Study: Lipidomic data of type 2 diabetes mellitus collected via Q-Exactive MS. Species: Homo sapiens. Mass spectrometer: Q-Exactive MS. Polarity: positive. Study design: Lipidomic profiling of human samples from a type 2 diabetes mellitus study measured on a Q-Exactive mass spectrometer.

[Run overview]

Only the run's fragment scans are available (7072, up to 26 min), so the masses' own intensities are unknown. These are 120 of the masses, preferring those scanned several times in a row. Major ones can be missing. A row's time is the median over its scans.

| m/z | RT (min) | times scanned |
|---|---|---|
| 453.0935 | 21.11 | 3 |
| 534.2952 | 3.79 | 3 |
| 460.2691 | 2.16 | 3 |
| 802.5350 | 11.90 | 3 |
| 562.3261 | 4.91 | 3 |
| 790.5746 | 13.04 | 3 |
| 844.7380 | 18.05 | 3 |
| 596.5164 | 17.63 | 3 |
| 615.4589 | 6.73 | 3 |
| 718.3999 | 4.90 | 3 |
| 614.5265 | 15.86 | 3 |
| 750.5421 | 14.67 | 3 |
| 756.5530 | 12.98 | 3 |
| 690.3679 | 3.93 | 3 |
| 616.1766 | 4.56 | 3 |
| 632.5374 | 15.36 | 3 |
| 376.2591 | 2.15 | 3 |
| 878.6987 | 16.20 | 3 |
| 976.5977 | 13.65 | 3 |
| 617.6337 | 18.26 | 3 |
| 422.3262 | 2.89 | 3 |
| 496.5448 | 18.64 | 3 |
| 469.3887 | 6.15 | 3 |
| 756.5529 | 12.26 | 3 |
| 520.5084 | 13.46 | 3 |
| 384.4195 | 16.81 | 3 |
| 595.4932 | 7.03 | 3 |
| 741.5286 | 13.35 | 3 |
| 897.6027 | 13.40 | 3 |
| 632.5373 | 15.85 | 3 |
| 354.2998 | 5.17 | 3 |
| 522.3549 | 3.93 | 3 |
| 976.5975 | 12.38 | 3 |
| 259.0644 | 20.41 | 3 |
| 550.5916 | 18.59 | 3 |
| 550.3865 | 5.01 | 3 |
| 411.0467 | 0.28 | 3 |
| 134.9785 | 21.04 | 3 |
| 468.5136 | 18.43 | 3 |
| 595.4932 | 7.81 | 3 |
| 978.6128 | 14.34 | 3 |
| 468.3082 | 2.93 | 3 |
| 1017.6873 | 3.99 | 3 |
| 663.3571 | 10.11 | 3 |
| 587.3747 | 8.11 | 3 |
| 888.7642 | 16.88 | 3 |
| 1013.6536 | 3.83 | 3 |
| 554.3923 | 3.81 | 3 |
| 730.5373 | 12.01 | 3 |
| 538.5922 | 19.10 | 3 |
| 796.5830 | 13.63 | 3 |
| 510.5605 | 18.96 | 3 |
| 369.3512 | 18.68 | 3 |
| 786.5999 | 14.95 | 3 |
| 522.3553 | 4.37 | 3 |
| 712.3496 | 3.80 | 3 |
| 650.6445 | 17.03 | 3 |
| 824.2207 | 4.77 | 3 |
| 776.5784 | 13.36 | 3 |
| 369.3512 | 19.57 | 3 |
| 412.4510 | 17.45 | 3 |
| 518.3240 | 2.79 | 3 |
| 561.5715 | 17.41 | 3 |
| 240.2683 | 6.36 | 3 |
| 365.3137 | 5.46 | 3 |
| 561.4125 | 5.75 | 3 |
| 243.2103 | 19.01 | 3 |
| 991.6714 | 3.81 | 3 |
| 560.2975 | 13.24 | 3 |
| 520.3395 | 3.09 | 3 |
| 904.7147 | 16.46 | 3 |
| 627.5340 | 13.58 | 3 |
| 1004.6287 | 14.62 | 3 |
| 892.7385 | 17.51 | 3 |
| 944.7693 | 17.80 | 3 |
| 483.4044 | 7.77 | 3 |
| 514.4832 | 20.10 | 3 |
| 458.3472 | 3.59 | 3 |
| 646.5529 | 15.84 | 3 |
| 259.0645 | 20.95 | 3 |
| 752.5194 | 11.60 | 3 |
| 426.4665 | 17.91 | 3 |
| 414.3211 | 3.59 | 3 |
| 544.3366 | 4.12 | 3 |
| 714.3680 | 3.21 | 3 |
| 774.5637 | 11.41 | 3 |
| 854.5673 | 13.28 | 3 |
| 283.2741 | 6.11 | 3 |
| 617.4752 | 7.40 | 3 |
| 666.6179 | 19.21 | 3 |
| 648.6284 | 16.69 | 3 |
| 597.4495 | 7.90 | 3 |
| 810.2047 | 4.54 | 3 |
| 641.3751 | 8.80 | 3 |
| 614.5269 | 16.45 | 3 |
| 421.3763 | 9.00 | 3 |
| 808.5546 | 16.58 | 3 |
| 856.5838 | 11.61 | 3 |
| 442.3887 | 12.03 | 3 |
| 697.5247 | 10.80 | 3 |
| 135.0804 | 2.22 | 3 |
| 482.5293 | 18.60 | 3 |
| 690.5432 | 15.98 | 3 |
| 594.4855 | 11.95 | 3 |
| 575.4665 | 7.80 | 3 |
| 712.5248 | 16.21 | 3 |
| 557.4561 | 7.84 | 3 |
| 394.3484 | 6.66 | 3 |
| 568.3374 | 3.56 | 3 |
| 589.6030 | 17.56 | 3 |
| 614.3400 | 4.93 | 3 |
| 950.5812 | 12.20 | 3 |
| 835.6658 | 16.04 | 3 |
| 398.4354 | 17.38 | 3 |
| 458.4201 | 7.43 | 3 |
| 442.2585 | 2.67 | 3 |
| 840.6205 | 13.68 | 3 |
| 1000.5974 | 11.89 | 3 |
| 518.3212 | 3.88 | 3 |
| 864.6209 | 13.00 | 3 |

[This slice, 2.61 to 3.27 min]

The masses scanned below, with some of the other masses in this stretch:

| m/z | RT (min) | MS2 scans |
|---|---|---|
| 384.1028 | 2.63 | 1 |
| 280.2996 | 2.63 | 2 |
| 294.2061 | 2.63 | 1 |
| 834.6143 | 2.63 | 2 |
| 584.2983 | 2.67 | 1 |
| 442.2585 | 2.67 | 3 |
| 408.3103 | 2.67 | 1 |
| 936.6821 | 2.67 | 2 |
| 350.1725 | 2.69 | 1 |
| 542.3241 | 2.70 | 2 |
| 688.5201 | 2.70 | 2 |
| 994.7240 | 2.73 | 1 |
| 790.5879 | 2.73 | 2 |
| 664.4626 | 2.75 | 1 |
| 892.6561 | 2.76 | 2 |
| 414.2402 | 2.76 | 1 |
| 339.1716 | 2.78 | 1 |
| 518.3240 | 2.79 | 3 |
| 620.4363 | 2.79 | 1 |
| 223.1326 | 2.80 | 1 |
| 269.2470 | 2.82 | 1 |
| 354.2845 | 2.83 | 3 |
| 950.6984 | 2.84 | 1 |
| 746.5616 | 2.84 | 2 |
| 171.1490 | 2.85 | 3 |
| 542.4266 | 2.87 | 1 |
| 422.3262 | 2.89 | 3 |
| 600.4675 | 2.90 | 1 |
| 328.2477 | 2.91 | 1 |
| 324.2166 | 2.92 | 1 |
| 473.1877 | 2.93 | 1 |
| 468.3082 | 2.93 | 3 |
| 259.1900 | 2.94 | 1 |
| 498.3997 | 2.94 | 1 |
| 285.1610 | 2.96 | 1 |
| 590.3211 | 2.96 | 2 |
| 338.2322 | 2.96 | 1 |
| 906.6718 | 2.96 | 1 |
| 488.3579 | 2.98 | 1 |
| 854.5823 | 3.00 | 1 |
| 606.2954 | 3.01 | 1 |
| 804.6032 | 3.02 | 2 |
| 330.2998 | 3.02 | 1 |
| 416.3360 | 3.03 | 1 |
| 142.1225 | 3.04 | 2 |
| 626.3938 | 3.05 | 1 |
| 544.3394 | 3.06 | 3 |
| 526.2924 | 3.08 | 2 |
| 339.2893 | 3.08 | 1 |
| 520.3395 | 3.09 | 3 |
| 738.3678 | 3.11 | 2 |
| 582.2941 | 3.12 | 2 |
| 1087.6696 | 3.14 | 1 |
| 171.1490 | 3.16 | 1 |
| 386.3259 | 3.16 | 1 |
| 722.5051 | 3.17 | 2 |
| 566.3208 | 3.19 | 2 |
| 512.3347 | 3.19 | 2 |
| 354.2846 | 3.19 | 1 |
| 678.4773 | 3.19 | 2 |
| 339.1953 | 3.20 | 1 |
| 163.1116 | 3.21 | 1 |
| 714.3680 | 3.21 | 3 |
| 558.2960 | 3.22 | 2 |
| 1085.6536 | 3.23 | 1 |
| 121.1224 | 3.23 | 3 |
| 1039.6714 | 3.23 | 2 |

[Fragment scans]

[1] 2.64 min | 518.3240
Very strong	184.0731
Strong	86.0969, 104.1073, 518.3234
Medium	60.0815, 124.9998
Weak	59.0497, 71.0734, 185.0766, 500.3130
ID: Lipid: LPC 18:3 (C26H48NO7P, [M+H]+).
Peak formulas, by exact mass: 60.0815 = C3H10N+; 86.0969 = C5H12N+; 104.1073 = C5H14NO+; 124.9998 = C2H6O4P+; 184.0731 = C5H15NO4P+; 518.3234 = precursor

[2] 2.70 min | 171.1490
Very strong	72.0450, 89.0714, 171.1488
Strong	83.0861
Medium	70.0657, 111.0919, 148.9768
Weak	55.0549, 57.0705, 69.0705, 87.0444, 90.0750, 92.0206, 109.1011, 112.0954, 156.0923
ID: C9H19N2O+; most likely C9H18N2O as [M+H]+. No structure assigned. (p = 0.92).
Structure candidates for C9H18N2O [M+H]+, most likely first: 0.28 3-Cyclohexyl-1,1-dimethylurea, CN(C)C(=O)NC1CCCCC1; 0.72 something else
Peak formulas, by exact mass: 55.0549 = C4H7+ (C5H12N2O lost); 70.0657 = C4H8N+ (C5H11NO lost); 72.0450 = C3H6NO+ (C6H13N lost); 83.0861 = C6H11+ (C3H8N2O lost); 89.0714 = C3H9N2O+ (C6H10 lost); 111.0919 = C6H11N2+ (C3H8O lost); 171.1488 = precursor

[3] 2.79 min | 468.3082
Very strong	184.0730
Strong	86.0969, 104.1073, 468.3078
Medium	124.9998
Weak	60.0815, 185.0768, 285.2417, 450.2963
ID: Fragments are those of a lysophosphatidylcholine. Mass fits LPC 14:0, C22H46NO7P, as [M+H]+.
Peak formulas, by exact mass: 86.0969 = C5H12N+; 104.1073 = C5H14NO+; 124.9998 = C2H6O4P+; 184.0730 = C5H15NO4P+; 468.3078 = precursor

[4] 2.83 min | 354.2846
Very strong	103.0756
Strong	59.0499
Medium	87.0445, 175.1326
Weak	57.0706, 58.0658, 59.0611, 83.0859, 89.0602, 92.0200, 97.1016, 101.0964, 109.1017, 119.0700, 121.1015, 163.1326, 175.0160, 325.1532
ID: C17H40NO6+; most likely C17H36O6 as [M+NH4]+. No structure assigned. (p = 0.94). Likely class: Organooxygen compounds.
Structure candidates for C17H36O6 [M+NH4]+, most likely first: 0.42 CCCCOCCOCCOCOCCOCCOCCCC; 0.58 something else
Peak formulas, by exact mass: 59.0499 = C3H7O+; 87.0445 = C4H7O2+; 103.0756 = C5H11O2+; 175.1326 = C9H19O3+

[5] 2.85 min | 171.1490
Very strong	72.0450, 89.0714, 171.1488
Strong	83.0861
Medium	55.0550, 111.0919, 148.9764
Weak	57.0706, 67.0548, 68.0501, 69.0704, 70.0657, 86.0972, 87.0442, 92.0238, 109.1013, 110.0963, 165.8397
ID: C9H19N2O+; most likely C9H18N2O as [M+H]+. No structure assigned. (p = 0.92).
Structure candidates for C9H18N2O [M+H]+, most likely first: 0.28 3-Cyclohexyl-1,1-dimethylurea, CN(C)C(=O)NC1CCCCC1; 0.72 something else
Peak formulas, by exact mass: 55.0550 = C4H7+ (C5H12N2O lost); 70.0657 = C4H8N+ (C5H11NO lost); 72.0450 = C3H6NO+ (C6H13N lost); 83.0861 = C6H11+ (C3H8N2O lost); 89.0714 = C3H9N2O+ (C6H10 lost); 111.0919 = C6H11N2+ (C3H8O lost); 171.1488 = precursor

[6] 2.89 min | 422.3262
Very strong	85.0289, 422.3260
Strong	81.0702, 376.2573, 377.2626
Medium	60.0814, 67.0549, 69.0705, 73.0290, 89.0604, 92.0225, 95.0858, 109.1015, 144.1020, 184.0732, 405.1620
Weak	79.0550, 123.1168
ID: Ion formula C25H44NO4+; adduct and structure open. (p = 1.00). Likely class: Fatty Acyls.
Peak formulas, by exact mass: 60.0814 = C3H10N+; 67.0549 = C5H7+; 69.0705 = C5H9+; 73.0290 = C3H5O2+; 81.0702 = C6H9+; 85.0289 = C4H5O2+; 95.0858 = C7H11+; 109.1015 = C8H13+; 144.1020 = C7H14NO2+; 422.3260 = precursor

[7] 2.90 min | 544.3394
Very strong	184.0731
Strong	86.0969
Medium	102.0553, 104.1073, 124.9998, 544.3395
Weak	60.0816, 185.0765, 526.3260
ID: lysophosphatidylcholine; LPC 20:4; C28H50NO7P; [M+H]+. The chain is known only by its carbons and double bonds.
Peak formulas, by exact mass: 86.0969 = C5H12N+; 102.0553 = C4H8NO2+; 104.1073 = C5H14NO+; 124.9998 = C2H6O4P+; 184.0731 = C5H15NO4P+; 544.3395 = precursor

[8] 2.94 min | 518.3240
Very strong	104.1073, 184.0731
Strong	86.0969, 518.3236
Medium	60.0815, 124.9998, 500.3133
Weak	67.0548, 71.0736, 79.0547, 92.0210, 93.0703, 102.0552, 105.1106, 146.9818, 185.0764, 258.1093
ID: Lipid: LPC 18:3 (C26H48NO7P, [M+H]+).
Peak formulas, by exact mass: 60.0815 = C3H10N+; 86.0969 = C5H12N+; 104.1073 = C5H14NO+; 124.9998 = C2H6O4P+; 184.0731 = C5H15NO4P+; 500.3133 = C26H47NO6P+ (H2O lost); 518.3236 = precursor

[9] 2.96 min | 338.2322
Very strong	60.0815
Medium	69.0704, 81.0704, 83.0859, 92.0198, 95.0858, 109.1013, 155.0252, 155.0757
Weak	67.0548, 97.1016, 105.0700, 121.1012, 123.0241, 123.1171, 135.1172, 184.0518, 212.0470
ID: Ion formula probably C19H32NO4+. (p = 0.80).
Peak formulas, by exact mass: 60.0815 = C3H10N+; 69.0704 = C5H9+; 81.0704 = C6H9+; 83.0859 = C6H11+; 95.0858 = C7H11+; 109.1013 = C8H13+

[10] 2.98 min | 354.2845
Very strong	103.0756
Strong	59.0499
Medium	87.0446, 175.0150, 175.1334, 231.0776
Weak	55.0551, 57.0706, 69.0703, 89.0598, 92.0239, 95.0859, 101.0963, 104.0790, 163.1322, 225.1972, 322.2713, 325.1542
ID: C17H40NO6+; most likely C17H36O6 as [M+NH4]+. No structure assigned. (p = 0.93). Likely class: Organooxygen compounds.
Structure candidates for C17H36O6 [M+NH4]+, most likely first: 0.42 CCCCOCCOCCOCOCCOCCOCCCC; 0.58 something else
Peak formulas, by exact mass: 59.0499 = C3H7O+; 87.0446 = C4H7O2+; 103.0756 = C5H11O2+; 175.1334 = C9H19O3+

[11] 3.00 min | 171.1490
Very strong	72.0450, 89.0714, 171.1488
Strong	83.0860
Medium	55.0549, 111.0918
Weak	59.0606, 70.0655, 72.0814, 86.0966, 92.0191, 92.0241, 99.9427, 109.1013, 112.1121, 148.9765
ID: C9H19N2O+; most likely C9H18N2O as [M+H]+. No structure assigned. (p = 0.92).
Structure candidates for C9H18N2O [M+H]+, most likely first: 0.28 3-Cyclohexyl-1,1-dimethylurea, CN(C)C(=O)NC1CCCCC1; 0.72 something else
Peak formulas, by exact mass: 55.0549 = C4H7+ (C5H12N2O lost); 70.0655 = C4H8N+ (C5H11NO lost); 72.0450 = C3H6NO+ (C6H13N lost); 83.0860 = C6H11+ (C3H8N2O lost); 89.0714 = C3H9N2O+ (C6H10 lost); 111.0918 = C6H11N2+ (C3H8O lost); 171.1488 = precursor

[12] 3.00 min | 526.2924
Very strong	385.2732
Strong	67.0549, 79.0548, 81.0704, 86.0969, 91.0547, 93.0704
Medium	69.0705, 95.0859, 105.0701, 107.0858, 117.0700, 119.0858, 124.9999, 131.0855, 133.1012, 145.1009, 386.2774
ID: LPE 22:6, C27H44NO7P, [M+H]+; lysophosphatidylethanolamine by its class-specific fragments.
Peak formulas, by exact mass: 67.0549 = C5H7+; 69.0705 = C5H9+; 79.0548 = C6H7+; 81.0704 = C6H9+; 91.0547 = C7H7+; 93.0704 = C7H9+; 95.0859 = C7H11+; 105.0701 = C8H9+; 107.0858 = C8H11+; 117.0700 = C9H9+; 119.0858 = C9H11+; 131.0855 = C10H11+; 133.1012 = C10H13+; 145.1009 = C11H13+

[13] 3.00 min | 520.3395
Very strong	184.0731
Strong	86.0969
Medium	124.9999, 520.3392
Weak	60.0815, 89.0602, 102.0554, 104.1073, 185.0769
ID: [M+H]+ of LPC 18:2, C26H50NO7P (rule-based lipid annotation). The chain is known only by its carbons and double bonds.
Peak formulas, by exact mass: 86.0969 = C5H12N+; 124.9999 = C2H6O4P+; 184.0731 = C5H15NO4P+; 520.3392 = precursor

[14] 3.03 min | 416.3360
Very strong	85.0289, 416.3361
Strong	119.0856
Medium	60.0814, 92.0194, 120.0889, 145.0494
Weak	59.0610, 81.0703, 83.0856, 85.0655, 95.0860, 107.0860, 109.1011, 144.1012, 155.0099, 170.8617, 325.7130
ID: Fragments are those of a acylcarnitine. Mass fits CAR 16:0;O, C23H45NO5, as [M+H]+. Only the carbons, unsaturation and extra oxygens of the chain are known.
Peak formulas, by exact mass: 60.0814 = C3H10N+; 85.0289 = C4H5O2+; 119.0856 = C9H11+; 145.0494 = C6H9O4+; 416.3361 = precursor

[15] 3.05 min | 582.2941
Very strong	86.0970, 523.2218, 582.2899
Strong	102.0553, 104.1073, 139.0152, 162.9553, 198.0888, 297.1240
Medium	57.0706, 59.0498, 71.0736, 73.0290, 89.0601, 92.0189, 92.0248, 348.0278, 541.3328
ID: Elutes with scan 7, and together they fit one molecule, C28H50NO7P, as [M+H]+ there and [M+K]+ here. Going by this scan only: Mass differences fit C3H9N to 523.2218. By mass alone: 104.1073 C5H14NO+, 102.0553 C4H8NO2+, 92.0248 C4H2N3+, 89.0601 C4H9O2+, 86.0970 C5H12N+, 73.0290 C3H5O2+, 59.0498 C3H7O+. Commonly read as 104.1073 (choline), 86.0970 (leucine or isoleucine immonium), though other structures fit. No confident formula. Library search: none.

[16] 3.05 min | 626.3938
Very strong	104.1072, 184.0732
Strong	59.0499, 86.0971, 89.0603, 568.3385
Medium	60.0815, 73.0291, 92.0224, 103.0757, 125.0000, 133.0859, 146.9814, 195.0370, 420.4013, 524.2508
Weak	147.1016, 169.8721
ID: By mass alone: 133.0859 C6H13O3+, 104.1072 C5H14NO+, 89.0603 C4H9O2+, 86.0971 C5H12N+, 73.0291 C3H5O2+, 60.0815 C3H10N+. Commonly read as 104.1072 (choline), 89.0603 (polyethylene glycol unit), though other structures fit. No confident formula. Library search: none.

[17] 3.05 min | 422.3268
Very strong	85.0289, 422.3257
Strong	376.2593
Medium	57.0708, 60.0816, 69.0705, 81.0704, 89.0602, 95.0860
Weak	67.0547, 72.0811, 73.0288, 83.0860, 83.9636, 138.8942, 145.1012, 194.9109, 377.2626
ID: Ion formula C25H44NO4+; adduct and structure open. (p = 1.00). Likely class: Fatty Acyls.
Peak formulas, by exact mass: 57.0708 = C4H9+; 60.0816 = C3H10N+; 69.0705 = C5H9+; 81.0704 = C6H9+; 85.0289 = C4H5O2+; 95.0860 = C7H11+; 422.3257 = precursor

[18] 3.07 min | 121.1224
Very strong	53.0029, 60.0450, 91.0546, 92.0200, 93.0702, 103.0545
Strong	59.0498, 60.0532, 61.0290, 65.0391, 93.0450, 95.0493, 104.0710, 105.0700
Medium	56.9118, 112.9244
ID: No confident formula. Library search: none.

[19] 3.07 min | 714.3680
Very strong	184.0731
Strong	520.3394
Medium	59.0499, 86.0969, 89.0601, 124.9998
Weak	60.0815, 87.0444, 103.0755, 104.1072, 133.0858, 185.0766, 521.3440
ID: By mass alone: 89.0601 C4H9O2+, 86.0969 C5H12N+. No confident formula. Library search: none.

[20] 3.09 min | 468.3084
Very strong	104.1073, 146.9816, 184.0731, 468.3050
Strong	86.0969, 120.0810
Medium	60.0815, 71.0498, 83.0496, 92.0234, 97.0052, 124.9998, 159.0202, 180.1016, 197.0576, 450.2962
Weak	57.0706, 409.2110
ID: By mass alone: 120.0810 C8H10N+, 104.1073 C5H14NO+, 86.0969 C5H12N+, 83.0496 C5H7O+, 71.0498 C4H7O+, 60.0815 C3H10N+. Commonly read as 120.0810 (phenylalanine immonium), 104.1073 (choline), though other structures fit. No confident formula. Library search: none.

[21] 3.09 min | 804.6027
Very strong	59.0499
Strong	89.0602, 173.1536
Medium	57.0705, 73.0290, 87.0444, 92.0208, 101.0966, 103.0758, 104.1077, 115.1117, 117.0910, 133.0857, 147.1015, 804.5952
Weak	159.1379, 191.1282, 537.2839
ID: Ion formula probably C40H86NO14+. (p = 0.62).
Peak formulas, by exact mass: 57.0705 = C4H9+; 59.0499 = C3H7O+; 73.0290 = C3H5O2+; 87.0444 = C4H7O2+; 89.0602 = C4H9O2+; 101.0966 = C6H13O+; 103.0758 = C5H11O2+; 115.1117 = C7H15O+; 117.0910 = C6H13O2+; 133.0857 = C6H13O3+; 147.1015 = C7H15O3+; 173.1536 = C10H21O2+

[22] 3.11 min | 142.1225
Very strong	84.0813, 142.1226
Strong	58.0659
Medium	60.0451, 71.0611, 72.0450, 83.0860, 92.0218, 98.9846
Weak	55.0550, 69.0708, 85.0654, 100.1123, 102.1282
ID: C8H16NO+; most likely C8H15NO as [M+H]+. No structure assigned. (p = 0.71).
Peak formulas, by exact mass: 58.0659 = C3H8N+ (C5H8O lost); 60.0451 = C2H6NO+ (C6H10 lost); 72.0450 = C3H6NO+ (C5H10 lost); 83.0860 = C6H11+ (C2H5NO lost); 84.0813 = C5H10N+ (C3H6O lost); 142.1226 = precursor

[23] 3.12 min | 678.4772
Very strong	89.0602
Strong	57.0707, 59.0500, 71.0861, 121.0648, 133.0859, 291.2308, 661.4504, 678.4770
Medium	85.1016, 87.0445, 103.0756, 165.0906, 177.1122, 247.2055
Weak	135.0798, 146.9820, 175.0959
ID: C35H68NO11+; most likely C35H64O11 as [M+NH4]+. No structure assigned. (p = 0.96). Likely class: Phenol ethers.
Structure candidates for C35H64O11 [M+NH4]+, most likely first: 0.29 CCCCCCCCCc1ccc(OCCOCCOCCOCCOCCOCCOCCOCCOCCOCCO)cc1; 0.14 CCCCCCC(C)(C)c1ccc(OCCOCCOCCOCCOCCOCCOCCOCCOCCOCCO)cc1; 0.06 CC(C)C(C)CC(C)(C)c1ccc(OCCOCCOCCOCCOCCOCCOCCOCCOCCOCCO)cc1; 0.03 CC(C)CCCCCCc1ccc(OCCOCCOCCOCCOCCOCCOCCOCCOCCOCCO)cc1; 0.48 something else
Peak formulas, by exact mass: 57.0707 = C4H9+; 59.0500 = C3H7O+; 71.0861 = C5H11+; 85.1016 = C6H13+; 87.0445 = C4H7O2+; 89.0602 = C4H9O2+; 103.0756 = C5H11O2+; 121.0648 = C8H9O+; 133.0859 = C6H13O3+; 165.0906 = C10H13O2+; 177.1122 = C8H17O4+; 247.2055 = C17H27O+; 678.4770 = precursor

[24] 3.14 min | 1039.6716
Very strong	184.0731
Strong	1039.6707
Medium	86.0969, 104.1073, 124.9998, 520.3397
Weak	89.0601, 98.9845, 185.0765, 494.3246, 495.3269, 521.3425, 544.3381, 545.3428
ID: Ion formula probably C52H101N2O14P2+. (p = 0.78).
Peak formulas, by exact mass: 86.0969 = C5H12N+; 104.1073 = C5H14NO+; 124.9998 = C2H6O4P+; 184.0731 = C5H15NO4P+; 1039.6707 = precursor

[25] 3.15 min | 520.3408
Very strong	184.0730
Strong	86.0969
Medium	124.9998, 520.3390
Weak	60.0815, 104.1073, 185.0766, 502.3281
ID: Fragments are those of a lysophosphatidylcholine. Mass fits LPC 18:2, C26H50NO7P, as [M+H]+.
Peak formulas, by exact mass: 86.0969 = C5H12N+; 124.9998 = C2H6O4P+; 184.0730 = C5H15NO4P+; 520.3390 = precursor

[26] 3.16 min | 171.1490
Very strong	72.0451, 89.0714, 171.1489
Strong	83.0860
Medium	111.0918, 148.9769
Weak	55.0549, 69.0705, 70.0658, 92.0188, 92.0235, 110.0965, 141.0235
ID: C9H19N2O+; most likely C9H18N2O as [M+H]+. No structure assigned. (p = 0.92).
Structure candidates for C9H18N2O [M+H]+, most likely first: 0.28 3-Cyclohexyl-1,1-dimethylurea, CN(C)C(=O)NC1CCCCC1; 0.72 something else
Peak formulas, by exact mass: 55.0549 = C4H7+ (C5H12N2O lost); 70.0658 = C4H8N+ (C5H11NO lost); 72.0451 = C3H6NO+ (C6H13N lost); 83.0860 = C6H11+ (C3H8N2O lost); 89.0714 = C3H9N2O+ (C6H10 lost); 111.0918 = C6H11N2+ (C3H8O lost); 171.1489 = precursor

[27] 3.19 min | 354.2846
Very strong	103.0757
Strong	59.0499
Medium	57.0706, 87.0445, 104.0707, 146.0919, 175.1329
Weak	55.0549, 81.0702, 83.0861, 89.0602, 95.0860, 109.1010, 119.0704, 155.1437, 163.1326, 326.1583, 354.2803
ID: C17H40NO6+; most likely C17H36O6 as [M+NH4]+. No structure assigned. (p = 0.94). Likely class: Organooxygen compounds.
Structure candidates for C17H36O6 [M+NH4]+, most likely first: 0.42 CCCCOCCOCCOCOCCOCCOCCCC; 0.58 something else
Peak formulas, by exact mass: 57.0706 = C4H9+; 59.0499 = C3H7O+; 87.0445 = C4H7O2+; 103.0757 = C5H11O2+; 175.1329 = C9H19O3+

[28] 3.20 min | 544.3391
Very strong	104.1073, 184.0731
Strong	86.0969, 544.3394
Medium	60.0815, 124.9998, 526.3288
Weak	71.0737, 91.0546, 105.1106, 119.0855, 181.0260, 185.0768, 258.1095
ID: Level 3: LPC 20:4 | C28H50NO7P | [M+H]+.
Peak formulas, by exact mass: 60.0815 = C3H10N+; 86.0969 = C5H12N+; 104.1073 = C5H14NO+; 124.9998 = C2H6O4P+; 184.0731 = C5H15NO4P+; 526.3288 = C28H49NO6P+ (H2O lost); 544.3394 = precursor

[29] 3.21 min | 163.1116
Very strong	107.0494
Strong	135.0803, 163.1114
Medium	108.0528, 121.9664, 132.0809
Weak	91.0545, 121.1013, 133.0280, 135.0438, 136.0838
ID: Ion formula C11H15O+; adduct and structure open. (p = 1.00).
Peak formulas, by exact mass: 107.0494 = C7H7O+ (C4H8 lost); 135.0803 = C9H11O+ (C2H4 lost); 163.1114 = precursor

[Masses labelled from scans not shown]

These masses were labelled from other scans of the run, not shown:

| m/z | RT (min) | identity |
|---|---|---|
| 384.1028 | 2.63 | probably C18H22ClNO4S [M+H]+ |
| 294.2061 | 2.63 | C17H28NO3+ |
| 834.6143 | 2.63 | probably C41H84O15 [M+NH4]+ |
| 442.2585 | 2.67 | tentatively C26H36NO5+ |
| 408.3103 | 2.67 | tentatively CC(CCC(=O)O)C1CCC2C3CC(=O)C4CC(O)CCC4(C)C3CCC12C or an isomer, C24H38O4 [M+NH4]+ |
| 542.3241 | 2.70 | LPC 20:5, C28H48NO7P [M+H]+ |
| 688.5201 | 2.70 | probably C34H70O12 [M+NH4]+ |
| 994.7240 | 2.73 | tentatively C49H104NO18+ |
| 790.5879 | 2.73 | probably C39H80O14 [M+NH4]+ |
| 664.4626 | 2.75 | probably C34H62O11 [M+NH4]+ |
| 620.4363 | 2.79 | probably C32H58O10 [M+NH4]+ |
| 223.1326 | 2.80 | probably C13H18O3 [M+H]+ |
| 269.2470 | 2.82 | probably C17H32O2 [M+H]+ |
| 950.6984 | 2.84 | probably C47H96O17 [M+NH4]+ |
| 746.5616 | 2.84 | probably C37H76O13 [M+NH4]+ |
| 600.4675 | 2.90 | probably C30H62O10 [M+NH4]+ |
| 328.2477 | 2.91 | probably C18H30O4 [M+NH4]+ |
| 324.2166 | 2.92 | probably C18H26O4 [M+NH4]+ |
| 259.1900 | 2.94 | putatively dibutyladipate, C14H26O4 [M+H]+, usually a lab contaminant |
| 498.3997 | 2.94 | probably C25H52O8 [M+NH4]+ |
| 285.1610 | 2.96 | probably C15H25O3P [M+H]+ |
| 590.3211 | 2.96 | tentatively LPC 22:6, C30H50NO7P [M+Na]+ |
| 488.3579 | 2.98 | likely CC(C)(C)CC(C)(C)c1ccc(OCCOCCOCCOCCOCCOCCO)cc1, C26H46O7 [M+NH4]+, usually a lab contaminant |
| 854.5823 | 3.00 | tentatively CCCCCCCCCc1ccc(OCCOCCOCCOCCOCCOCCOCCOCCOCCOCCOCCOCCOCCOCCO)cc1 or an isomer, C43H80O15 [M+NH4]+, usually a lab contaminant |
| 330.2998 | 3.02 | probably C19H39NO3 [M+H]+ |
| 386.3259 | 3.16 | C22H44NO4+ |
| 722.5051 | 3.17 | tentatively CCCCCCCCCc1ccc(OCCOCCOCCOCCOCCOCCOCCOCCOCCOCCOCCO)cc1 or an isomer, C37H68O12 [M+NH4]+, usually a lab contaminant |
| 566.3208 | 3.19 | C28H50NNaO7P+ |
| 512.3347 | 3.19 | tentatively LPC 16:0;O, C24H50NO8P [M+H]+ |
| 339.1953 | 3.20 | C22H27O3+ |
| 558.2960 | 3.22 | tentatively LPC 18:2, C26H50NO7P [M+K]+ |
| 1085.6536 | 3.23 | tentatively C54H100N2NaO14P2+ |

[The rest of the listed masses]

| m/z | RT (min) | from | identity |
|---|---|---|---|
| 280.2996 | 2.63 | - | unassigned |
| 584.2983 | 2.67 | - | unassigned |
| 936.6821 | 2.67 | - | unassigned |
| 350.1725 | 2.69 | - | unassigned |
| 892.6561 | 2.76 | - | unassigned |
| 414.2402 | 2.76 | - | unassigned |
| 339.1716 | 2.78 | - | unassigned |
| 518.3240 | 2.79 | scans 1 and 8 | LPC 18:3, C26H48NO7P [M+H]+ |
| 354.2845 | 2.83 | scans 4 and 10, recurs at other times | probably C17H36O6 [M+NH4]+ (perhaps background, or a peak's tail) |
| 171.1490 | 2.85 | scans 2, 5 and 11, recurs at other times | probably C9H18N2O [M+H]+ (perhaps background, or a peak's tail) |
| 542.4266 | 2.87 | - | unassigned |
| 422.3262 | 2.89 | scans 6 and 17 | C25H44NO4+ |
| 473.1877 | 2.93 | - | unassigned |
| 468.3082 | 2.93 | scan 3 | LPC 14:0, C22H46NO7P [M+H]+ |
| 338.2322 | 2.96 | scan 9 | tentatively C19H32NO4+ |
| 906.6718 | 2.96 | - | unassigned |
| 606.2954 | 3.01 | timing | probably [M+K]+ of the molecule that gives 590.3211 (tentatively LPC 22:6) |
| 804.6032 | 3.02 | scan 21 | tentatively C40H86NO14+ |
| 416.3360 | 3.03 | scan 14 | CAR 16:0;O, C23H45NO5 [M+H]+ |
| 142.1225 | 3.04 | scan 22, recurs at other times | probably C8H15NO [M+H]+ (perhaps background, or a peak's tail) |
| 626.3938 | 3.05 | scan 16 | unassigned |
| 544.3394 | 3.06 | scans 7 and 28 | LPC 20:4, C28H50NO7P [M+H]+ |
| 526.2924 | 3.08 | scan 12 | LPE 22:6, C27H44NO7P [M+H]+ |
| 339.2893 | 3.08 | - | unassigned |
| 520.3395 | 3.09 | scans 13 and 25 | LPC 18:2, C26H50NO7P [M+H]+ |
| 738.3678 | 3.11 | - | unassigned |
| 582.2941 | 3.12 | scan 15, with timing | probably [M+K]+ of the molecule that gives 544.3394 (LPC 20:4) |
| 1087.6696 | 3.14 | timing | probably [2M+H]+ of the molecule that gives 544.3394 (LPC 20:4) |
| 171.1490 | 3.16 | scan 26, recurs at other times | probably C9H18N2O [M+H]+ (perhaps background, or a peak's tail) |
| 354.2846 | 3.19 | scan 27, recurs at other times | probably C17H36O6 [M+NH4]+ (perhaps background, or a peak's tail) |
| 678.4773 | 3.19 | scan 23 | probably C35H64O11 [M+NH4]+ |
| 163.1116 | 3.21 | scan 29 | C11H15O+ |
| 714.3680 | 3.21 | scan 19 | unassigned |
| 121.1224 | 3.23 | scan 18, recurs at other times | unassigned (perhaps background, or a peak's tail) |
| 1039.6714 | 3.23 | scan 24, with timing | probably [2M+H]+ of the molecule that gives 558.2960 (tentatively LPC 18:2) |

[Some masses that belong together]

- At 2.96 min, 2 masses probably come from one molecule, tentatively LPC 22:6 (C30H50NO7P): 590.3211 [M+Na]+ and 606.2954 [M+K]+.
- At 3.06 min, 3 masses probably come from one molecule, LPC 20:4 (C28H50NO7P): 544.3394 [M+H]+, 582.2941 [M+K]+ and 1087.6696 [2M+H]+.
- At 3.22 min, 2 masses probably come from one molecule, tentatively LPC 18:2 (C26H50NO7P): 558.2960 [M+K]+ and 1039.6714 [2M+H]+.